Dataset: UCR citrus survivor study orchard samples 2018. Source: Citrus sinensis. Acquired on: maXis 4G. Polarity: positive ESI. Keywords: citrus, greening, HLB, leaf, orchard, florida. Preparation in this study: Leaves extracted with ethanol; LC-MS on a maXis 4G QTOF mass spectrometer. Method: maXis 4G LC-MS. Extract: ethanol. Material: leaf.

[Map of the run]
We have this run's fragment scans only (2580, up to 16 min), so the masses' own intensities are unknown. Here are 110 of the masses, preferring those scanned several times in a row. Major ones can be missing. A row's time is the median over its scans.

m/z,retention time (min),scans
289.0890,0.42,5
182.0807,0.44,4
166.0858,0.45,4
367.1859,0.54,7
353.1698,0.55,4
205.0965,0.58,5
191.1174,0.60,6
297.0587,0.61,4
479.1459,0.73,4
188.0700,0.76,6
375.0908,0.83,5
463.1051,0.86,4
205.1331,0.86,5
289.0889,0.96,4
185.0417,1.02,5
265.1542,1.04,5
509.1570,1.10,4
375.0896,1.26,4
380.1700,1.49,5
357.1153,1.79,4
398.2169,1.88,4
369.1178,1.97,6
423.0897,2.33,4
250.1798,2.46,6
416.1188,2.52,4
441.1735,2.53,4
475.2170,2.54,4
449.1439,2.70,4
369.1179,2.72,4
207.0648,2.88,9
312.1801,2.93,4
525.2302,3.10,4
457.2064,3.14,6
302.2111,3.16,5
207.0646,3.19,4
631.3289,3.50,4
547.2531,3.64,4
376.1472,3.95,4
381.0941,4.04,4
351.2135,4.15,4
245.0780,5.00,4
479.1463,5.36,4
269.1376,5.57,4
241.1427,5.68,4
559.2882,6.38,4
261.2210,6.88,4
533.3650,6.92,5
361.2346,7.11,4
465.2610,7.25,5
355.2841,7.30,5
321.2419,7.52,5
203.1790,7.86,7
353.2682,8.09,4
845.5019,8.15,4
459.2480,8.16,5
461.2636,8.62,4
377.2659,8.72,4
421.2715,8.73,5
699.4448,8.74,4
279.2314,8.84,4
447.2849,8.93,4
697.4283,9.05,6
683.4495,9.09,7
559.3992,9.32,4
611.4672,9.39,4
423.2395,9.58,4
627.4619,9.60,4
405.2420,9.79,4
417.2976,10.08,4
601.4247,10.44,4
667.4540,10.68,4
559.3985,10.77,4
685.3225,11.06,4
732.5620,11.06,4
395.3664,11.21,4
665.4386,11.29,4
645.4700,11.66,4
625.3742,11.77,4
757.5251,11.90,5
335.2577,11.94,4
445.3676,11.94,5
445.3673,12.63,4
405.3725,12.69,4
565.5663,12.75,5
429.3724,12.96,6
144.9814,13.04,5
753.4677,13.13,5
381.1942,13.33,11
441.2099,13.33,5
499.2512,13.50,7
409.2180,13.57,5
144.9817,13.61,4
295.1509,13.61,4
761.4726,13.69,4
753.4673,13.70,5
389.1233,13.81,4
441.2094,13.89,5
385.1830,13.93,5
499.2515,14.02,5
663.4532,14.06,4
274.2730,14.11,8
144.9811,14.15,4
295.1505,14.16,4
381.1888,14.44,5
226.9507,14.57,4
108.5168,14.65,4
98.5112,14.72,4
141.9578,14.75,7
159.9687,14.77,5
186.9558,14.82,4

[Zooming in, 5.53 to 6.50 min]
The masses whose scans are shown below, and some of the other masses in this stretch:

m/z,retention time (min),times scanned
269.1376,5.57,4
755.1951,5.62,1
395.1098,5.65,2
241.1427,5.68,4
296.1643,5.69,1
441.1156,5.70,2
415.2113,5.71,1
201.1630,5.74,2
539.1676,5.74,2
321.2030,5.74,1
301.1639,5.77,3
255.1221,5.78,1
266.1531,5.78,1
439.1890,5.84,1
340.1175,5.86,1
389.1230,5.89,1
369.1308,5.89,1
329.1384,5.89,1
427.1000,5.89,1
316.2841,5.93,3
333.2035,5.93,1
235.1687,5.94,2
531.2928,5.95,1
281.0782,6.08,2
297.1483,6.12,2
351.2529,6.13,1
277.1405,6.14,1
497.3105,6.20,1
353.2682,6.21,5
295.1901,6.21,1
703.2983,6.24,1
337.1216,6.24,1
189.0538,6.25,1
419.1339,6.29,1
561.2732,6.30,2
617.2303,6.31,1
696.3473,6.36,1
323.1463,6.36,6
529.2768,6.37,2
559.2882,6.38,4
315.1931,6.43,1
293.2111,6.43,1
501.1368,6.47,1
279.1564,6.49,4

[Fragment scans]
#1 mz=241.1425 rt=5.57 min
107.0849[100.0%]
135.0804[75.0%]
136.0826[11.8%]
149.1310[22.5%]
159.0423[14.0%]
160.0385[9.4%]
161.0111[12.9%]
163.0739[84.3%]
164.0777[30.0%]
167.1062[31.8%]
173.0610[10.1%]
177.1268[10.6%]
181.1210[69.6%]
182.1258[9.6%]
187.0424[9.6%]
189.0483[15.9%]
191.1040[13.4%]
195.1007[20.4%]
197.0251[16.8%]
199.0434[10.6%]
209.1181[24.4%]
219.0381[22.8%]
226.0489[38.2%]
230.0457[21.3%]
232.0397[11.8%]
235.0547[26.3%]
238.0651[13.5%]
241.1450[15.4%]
Best ion formula, uncertain: C13H21O4+. This scan alone may not settle the call.
Fragment ions: m/z 107.0849 C8H11+; m/z 135.0804 C9H11O+; m/z 149.1310 C11H17+ (C2H4O4 lost); m/z 163.0739 C10H11O2+; m/z 167.1062 C10H15O2+ (C3H6O2 lost); m/z 177.1268 C12H17O+ (CH2O2 + H2O lost); m/z 181.1210 C11H17O2+ (C2H4O2 lost); m/z 195.1007 C11H15O3+ (C2H6O lost); m/z 241.1450 C13H21O4+ precursor

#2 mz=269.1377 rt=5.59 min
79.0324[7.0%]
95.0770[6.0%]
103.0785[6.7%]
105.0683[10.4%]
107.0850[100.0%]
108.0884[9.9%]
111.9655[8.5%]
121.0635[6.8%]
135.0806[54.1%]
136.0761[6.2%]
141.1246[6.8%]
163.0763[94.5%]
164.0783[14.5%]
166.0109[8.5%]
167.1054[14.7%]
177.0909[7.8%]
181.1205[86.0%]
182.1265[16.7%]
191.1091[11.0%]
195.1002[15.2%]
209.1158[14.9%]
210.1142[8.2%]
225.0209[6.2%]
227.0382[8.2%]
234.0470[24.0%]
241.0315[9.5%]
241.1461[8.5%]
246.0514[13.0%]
Best ion formula, uncertain: C14H21O5+. This scan alone may not settle the call.
Fragment ions: m/z 107.0850 C8H11+; m/z 121.0635 C8H9O+; m/z 135.0806 C9H11O+; m/z 167.1054 C10H15O2+; m/z 177.0909 C11H13O2+ (C3H8O3 lost); m/z 181.1205 C11H17O2+ (C3H4O3 lost); m/z 195.1002 C11H15O3+ (C3H6O2 lost); m/z 209.1158 C12H17O3+ (C2H4O2 lost)

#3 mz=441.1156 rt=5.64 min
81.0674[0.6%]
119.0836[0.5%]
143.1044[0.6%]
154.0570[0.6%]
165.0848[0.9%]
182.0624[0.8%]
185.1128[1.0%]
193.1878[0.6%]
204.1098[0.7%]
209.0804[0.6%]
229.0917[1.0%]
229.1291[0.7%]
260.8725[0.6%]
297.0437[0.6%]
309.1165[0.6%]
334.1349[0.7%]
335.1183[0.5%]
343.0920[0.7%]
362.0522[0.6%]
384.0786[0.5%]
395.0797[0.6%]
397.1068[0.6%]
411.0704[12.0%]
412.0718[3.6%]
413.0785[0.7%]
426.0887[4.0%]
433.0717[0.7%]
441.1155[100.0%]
Ion formula C21H22NaO9+; adduct and structure open.

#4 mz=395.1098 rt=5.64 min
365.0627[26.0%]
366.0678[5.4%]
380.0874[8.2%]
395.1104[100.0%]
Likely Tangeritin, COc1ccc(-c2cc(=O)c3c(OC)c(OC)c(OC)c(OC)c3o2)cc1 or a close isomer (C20H20O7, [M+Na]+).
Fragment ions: m/z 365.0627 C18H14NaO7+ (C2H6 lost); m/z 395.1104 C20H20NaO7+ precursor
Structure candidates for C20H20O7 [M+Na]+, most likely first: Tangeritin, COc1ccc(-c2cc(=O)c3c(OC)c(OC)c(OC)c(OC)c3o2)cc1, p=40%; 5,6,7,8-tetramethoxy-2-(2-methoxyphenyl)chromen-4-one, COc1ccccc1-c1cc(=O)c2c(OC)c(OC)c(OC)c(OC)c2o1, p=5%; Sinensetin, COc1ccc(-c2cc(=O)c3c(OC)c(OC)c(OC)cc3o2)cc1OC, p=4%; not listed, p=51%

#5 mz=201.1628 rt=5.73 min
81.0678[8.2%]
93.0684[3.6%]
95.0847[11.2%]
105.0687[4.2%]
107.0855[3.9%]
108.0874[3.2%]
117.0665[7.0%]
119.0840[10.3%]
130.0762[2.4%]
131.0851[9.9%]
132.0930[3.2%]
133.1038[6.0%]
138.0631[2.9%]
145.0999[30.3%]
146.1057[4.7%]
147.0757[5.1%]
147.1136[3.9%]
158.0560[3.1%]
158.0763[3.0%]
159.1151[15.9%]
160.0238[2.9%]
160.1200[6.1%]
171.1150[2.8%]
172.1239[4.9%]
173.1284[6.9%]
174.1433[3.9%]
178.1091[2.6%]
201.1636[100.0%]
Ion formula C15H21+; adduct and structure open.
Fragment ions: m/z 95.0847 C7H11+; m/z 105.0687 C8H9+ (C7H12 lost); m/z 107.0855 C8H11+ (C7H10 lost); m/z 131.0851 C10H11+ (C5H10 lost); m/z 132.0930 C10H12+•; m/z 145.0999 C11H13+ (C4H8 lost); m/z 159.1151 C12H15+ (C3H6 lost); m/z 172.1239 C13H16+•; m/z 201.1636 C15H21+ precursor

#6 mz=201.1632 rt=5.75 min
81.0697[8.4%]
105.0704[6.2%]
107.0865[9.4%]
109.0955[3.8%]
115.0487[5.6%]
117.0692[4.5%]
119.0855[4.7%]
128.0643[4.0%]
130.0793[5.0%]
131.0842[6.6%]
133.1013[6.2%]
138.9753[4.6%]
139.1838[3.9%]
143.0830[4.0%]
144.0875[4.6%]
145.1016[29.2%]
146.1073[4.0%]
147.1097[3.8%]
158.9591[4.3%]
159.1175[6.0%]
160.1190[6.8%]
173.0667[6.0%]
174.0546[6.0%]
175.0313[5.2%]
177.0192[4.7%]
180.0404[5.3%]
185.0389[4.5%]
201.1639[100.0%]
Best ion formula, uncertain: C15H21+.

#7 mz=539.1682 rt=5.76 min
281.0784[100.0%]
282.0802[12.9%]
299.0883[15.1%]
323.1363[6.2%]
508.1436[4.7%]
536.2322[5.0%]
Best ion formula, uncertain: C30H28NaO8+.
Fragment ions: m/z 299.0883 C15H16NaO5+

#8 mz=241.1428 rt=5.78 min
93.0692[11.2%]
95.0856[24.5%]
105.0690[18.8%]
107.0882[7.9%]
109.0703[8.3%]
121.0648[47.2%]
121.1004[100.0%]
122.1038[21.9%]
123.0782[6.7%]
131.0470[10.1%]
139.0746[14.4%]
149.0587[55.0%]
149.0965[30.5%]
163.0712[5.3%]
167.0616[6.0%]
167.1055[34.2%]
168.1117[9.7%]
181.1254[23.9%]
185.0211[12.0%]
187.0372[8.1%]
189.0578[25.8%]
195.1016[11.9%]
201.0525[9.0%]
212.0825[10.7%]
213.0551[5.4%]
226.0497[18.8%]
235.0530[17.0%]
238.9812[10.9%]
Best ion formula, uncertain: C13H21O4+.
Fragment ions: m/z 93.0692 C7H9+; m/z 95.0856 C7H11+; m/z 105.0690 C8H9+; m/z 121.0648 C8H9O+; m/z 121.1004 C9H13+; m/z 139.0746 C8H11O2+; m/z 167.1055 C10H15O2+ (C3H6O2 lost); m/z 195.1016 C11H15O3+ (C2H6O lost)
Structure candidates for C13H20O4 [M+H]+, most likely first: diethyldiallylmalonate, C=CCC(CC=C)(C(=O)OCC)C(=O)OCC, p=14%; 4-ethoxy-3-(4-methylcyclohexylidene)-4-oxobutanoic acid, CCOC(=O)C(CC(=O)O)=C1CCC(C)CC1, p=3%; not listed, p=83%

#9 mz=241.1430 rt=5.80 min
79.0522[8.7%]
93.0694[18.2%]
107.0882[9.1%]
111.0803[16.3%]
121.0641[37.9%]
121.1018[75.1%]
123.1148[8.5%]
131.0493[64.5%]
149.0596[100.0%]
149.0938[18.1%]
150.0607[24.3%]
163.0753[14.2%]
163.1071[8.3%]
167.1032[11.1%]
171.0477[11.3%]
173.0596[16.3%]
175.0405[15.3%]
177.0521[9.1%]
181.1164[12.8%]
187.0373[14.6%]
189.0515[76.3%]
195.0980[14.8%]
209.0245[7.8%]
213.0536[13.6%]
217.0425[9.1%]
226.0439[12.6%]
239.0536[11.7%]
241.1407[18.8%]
Best ion formula, uncertain: C13H21O4+. Some main peaks are unassigned, so the spectrum may be mixed.

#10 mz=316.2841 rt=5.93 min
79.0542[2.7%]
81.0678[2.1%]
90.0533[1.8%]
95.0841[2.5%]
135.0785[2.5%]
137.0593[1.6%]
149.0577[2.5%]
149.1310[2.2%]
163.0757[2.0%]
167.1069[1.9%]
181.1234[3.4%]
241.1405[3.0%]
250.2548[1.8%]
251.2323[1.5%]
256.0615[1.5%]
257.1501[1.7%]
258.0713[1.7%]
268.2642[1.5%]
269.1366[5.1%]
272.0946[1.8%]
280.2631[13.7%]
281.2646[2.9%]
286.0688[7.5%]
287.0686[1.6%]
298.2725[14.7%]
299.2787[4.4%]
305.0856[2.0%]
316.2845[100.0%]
Ion formula C18H38NO3+; adduct and structure open.

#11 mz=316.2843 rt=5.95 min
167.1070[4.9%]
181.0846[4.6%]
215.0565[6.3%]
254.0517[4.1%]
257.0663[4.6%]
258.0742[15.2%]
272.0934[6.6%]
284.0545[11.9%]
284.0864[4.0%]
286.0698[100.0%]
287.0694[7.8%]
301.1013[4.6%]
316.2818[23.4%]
Ion formula C18H38NO3+; adduct and structure open. This scan alone may not settle the call.

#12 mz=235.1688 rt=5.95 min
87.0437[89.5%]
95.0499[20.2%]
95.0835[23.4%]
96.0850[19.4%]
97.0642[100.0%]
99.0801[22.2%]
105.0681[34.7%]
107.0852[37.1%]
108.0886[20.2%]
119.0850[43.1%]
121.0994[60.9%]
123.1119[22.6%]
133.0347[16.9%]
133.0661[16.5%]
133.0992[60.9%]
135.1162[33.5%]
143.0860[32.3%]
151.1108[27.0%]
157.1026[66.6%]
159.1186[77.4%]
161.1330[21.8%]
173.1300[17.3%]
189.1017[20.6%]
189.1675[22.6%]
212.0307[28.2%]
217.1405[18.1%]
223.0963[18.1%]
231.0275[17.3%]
Ion formula C15H23O2+; adduct and structure open. Some main peaks are unassigned, so the spectrum may be mixed.

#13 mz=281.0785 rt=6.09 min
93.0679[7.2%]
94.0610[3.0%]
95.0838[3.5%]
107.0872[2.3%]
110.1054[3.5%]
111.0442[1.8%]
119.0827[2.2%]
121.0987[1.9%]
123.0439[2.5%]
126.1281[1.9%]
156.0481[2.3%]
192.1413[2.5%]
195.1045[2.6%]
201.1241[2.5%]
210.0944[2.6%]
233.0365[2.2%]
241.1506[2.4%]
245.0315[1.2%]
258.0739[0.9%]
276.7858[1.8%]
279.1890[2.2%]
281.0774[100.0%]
Best ion formula, uncertain: C15H14NaO4+. This scan alone may not settle the call.

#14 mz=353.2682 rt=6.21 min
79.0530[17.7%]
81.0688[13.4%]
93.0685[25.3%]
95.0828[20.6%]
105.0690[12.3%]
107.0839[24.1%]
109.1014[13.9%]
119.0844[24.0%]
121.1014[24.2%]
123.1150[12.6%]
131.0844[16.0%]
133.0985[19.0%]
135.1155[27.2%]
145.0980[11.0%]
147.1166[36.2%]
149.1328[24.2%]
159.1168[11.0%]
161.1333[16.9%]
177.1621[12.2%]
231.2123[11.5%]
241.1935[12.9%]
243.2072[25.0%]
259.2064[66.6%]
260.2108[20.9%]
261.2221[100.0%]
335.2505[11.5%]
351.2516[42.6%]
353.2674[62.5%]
Ion formula C21H37O4+; adduct and structure open.

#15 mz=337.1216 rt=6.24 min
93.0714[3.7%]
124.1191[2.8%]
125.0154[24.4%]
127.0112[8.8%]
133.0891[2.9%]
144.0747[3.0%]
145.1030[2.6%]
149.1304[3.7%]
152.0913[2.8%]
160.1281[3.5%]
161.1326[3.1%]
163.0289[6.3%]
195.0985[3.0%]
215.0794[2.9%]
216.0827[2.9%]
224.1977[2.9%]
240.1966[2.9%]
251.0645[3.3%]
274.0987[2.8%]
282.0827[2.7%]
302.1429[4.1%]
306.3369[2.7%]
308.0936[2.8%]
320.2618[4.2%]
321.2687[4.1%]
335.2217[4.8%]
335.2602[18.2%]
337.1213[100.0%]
Ion formula C19H18ClN4+; adduct and structure open. This scan alone may not settle the call.

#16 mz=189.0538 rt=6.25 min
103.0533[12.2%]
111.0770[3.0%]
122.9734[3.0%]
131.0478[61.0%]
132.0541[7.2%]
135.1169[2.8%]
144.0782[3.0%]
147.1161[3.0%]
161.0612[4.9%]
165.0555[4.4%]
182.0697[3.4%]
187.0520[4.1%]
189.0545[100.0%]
Ion formula C11H9O3+; adduct and structure open. This scan alone may not settle the call.
Fragment ions: m/z 103.0533 C8H7+ (C3H2O3 lost); m/z 131.0478 C9H7O+ (C2H2O2 lost)
Structure candidates, most likely first: benzo[f][1,3]benzodioxol-5-ol, Oc1cccc2cc3c(cc12)OCO3 as [M+H]+, p=4%; 3-(1,3-benzodioxol-5-yl)-2-methylprop-2-enoic acid, CC(=Cc1ccc2c(c1)OCO2)C(=O)O as [M+H-H2O]+, p=4%; 4-(1,3-benzodioxol-5-yl)but-3-yn-2-one, CC(=O)C#Cc1ccc2c(c1)OCO2 as [M+H]+, p=4%; not listed, p=88%

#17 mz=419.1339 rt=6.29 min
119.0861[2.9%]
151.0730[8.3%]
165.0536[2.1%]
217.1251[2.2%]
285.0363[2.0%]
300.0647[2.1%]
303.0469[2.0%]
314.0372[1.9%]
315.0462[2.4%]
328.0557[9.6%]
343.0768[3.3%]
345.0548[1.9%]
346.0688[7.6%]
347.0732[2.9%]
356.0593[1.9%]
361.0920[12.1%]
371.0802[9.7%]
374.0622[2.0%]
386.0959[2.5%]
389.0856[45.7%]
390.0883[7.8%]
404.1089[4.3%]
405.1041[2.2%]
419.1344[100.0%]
Likely formula C21H22O9 ([M+H]+, ion C21H23O9+). This scan alone may not settle the call.
Fragment ions: m/z 165.0536 C9H9O3+; m/z 328.0557 C17H12O7+•; m/z 361.0920 C18H17O8+ (C3H6O lost); m/z 389.0856 C19H17O9+ (C2H6 lost); m/z 419.1344 C21H23O9+ precursor

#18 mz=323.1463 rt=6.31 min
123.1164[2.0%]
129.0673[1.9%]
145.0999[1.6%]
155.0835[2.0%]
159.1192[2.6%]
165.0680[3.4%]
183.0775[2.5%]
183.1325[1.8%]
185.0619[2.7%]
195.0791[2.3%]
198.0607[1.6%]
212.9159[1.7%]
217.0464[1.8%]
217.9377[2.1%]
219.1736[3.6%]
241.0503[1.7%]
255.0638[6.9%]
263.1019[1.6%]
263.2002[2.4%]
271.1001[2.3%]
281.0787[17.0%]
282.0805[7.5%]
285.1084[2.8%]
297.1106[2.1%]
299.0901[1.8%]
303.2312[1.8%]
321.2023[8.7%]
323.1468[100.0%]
Fragments with one fitting formula: 145.0999 C11H13+, 123.1164 C9H15+.

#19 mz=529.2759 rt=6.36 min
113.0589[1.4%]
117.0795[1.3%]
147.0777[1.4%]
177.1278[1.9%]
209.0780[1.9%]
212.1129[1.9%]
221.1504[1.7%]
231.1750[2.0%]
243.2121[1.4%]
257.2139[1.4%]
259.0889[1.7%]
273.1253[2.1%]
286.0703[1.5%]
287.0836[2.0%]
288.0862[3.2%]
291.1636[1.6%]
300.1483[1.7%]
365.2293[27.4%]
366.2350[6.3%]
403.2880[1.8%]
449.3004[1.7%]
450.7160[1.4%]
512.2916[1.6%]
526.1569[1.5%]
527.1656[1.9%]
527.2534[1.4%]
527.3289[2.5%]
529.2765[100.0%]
Best ion formula, uncertain: C28H42NaO8+. This scan alone may not settle the call.
Fragment ions: m/z 113.0589 C6H9O2+; m/z 147.0777 C8H12NaO+; m/z 209.0780 C9H14NaO4+; m/z 221.1504 C12H22NaO2+; m/z 273.1253 C20H17O+; m/z 529.2765 C28H42NaO8+ precursor
Structure candidates for C28H42O8 [M+Na]+, most likely first: C=C1CC2OC3C4C(CC(C)C(OC(=O)CCC)C24)C(C)COC3(C)C(OC(C)=O)CC1OC(C)=O, p=14%; klyxumollin A, C=C1C(OC(C)=O)C(OC(C)=O)C(C(C)C)C2C1C1CC(C)C(=O)CCC(C)(OC(=O)CCC)C2O1, p=6%; not listed, p=80%

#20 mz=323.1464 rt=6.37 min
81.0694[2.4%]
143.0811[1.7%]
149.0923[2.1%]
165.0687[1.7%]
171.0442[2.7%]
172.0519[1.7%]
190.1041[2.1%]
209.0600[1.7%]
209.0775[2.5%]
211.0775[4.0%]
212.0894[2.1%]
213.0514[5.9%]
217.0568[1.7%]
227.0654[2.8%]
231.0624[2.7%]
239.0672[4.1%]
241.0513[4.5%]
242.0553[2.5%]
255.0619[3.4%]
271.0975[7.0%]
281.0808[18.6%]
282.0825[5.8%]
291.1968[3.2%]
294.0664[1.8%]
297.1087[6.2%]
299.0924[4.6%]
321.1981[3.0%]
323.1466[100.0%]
Fragments with one fitting formula: 143.0811 C6H11N2O2+, 81.0694 C6H9+.

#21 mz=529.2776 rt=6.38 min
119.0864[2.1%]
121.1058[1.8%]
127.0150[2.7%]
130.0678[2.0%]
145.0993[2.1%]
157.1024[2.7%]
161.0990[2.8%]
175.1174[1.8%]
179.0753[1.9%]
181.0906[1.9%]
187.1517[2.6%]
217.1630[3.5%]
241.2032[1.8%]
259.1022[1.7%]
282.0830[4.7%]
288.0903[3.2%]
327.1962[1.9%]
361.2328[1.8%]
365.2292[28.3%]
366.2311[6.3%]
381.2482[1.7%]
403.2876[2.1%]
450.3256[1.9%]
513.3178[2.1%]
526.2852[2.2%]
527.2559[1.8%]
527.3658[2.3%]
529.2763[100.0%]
Best ion formula, uncertain: C28H42NaO8+. This scan alone may not settle the call.
Fragment ions: m/z 127.0150 C7H4NaO+; m/z 361.2328 C20H34NaO4+; m/z 381.2482 C18H37O8+; m/z 529.2763 C28H42NaO8+ precursor
Structure candidates for C28H42O8 [M+Na]+, most likely first: C=C1CC2OC3C4C(CC(C)C(OC(=O)CCC)C24)C(C)COC3(C)C(OC(C)=O)CC1OC(C)=O, p=10%; klyxumollin A, C=C1C(OC(C)=O)C(OC(C)=O)C(C(C)C)C2C1C1CC(C)C(=O)CCC(C)(OC(=O)CCC)C2O1, p=4%; not listed, p=86%

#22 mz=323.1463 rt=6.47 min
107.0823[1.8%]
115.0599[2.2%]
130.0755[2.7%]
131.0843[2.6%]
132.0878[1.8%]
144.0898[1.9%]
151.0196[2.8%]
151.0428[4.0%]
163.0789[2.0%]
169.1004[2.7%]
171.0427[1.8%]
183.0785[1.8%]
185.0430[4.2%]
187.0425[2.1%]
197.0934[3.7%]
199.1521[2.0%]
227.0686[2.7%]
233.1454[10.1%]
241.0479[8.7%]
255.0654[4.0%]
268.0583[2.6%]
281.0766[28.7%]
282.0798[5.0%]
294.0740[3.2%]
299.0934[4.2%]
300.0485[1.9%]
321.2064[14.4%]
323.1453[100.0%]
Fragments with one fitting formula: 169.1004 C13H13+, 131.0843 C10H11+.

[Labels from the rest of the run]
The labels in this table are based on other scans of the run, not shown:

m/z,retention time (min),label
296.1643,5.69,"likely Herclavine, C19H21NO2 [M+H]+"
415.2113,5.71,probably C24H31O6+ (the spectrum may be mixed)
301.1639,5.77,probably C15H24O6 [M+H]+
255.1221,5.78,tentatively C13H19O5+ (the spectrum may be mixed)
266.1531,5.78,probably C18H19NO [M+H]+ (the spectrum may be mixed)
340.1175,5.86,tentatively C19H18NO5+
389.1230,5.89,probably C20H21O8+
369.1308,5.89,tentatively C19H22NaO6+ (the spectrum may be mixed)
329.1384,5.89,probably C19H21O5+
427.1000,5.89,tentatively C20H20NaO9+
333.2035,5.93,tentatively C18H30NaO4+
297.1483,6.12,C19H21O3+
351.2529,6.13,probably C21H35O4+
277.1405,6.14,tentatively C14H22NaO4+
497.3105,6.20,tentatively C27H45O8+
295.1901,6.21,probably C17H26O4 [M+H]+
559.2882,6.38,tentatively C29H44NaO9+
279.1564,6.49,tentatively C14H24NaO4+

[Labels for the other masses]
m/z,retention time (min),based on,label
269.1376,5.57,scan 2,tentatively C14H21O5+
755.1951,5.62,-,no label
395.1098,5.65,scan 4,"likely Tangeritin or an isomer, C20H20O7 [M+Na]+"
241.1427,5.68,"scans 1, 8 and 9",tentatively C13H21O4+
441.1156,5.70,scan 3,probably C21H22NaO9+
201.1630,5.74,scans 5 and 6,C15H21+
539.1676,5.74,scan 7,tentatively C30H28NaO8+
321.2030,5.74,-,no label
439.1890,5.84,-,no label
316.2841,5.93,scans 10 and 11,probably C18H38NO3+
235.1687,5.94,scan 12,probably C15H23O2+ (the spectrum may be mixed)
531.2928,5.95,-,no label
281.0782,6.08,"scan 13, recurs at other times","tentatively C15H14NaO4+ (perhaps background, or a peak's tail)"
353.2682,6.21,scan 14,probably C21H37O4+
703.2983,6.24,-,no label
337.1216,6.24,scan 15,probably C19H18ClN4+
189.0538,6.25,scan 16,probably C11H9O3+
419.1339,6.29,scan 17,probably C21H22O9 [M+H]+
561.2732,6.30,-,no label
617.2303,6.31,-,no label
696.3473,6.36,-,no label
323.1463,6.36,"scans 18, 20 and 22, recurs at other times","no label (perhaps background, or a peak's tail)"
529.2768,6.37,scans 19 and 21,tentatively C28H42NaO8+
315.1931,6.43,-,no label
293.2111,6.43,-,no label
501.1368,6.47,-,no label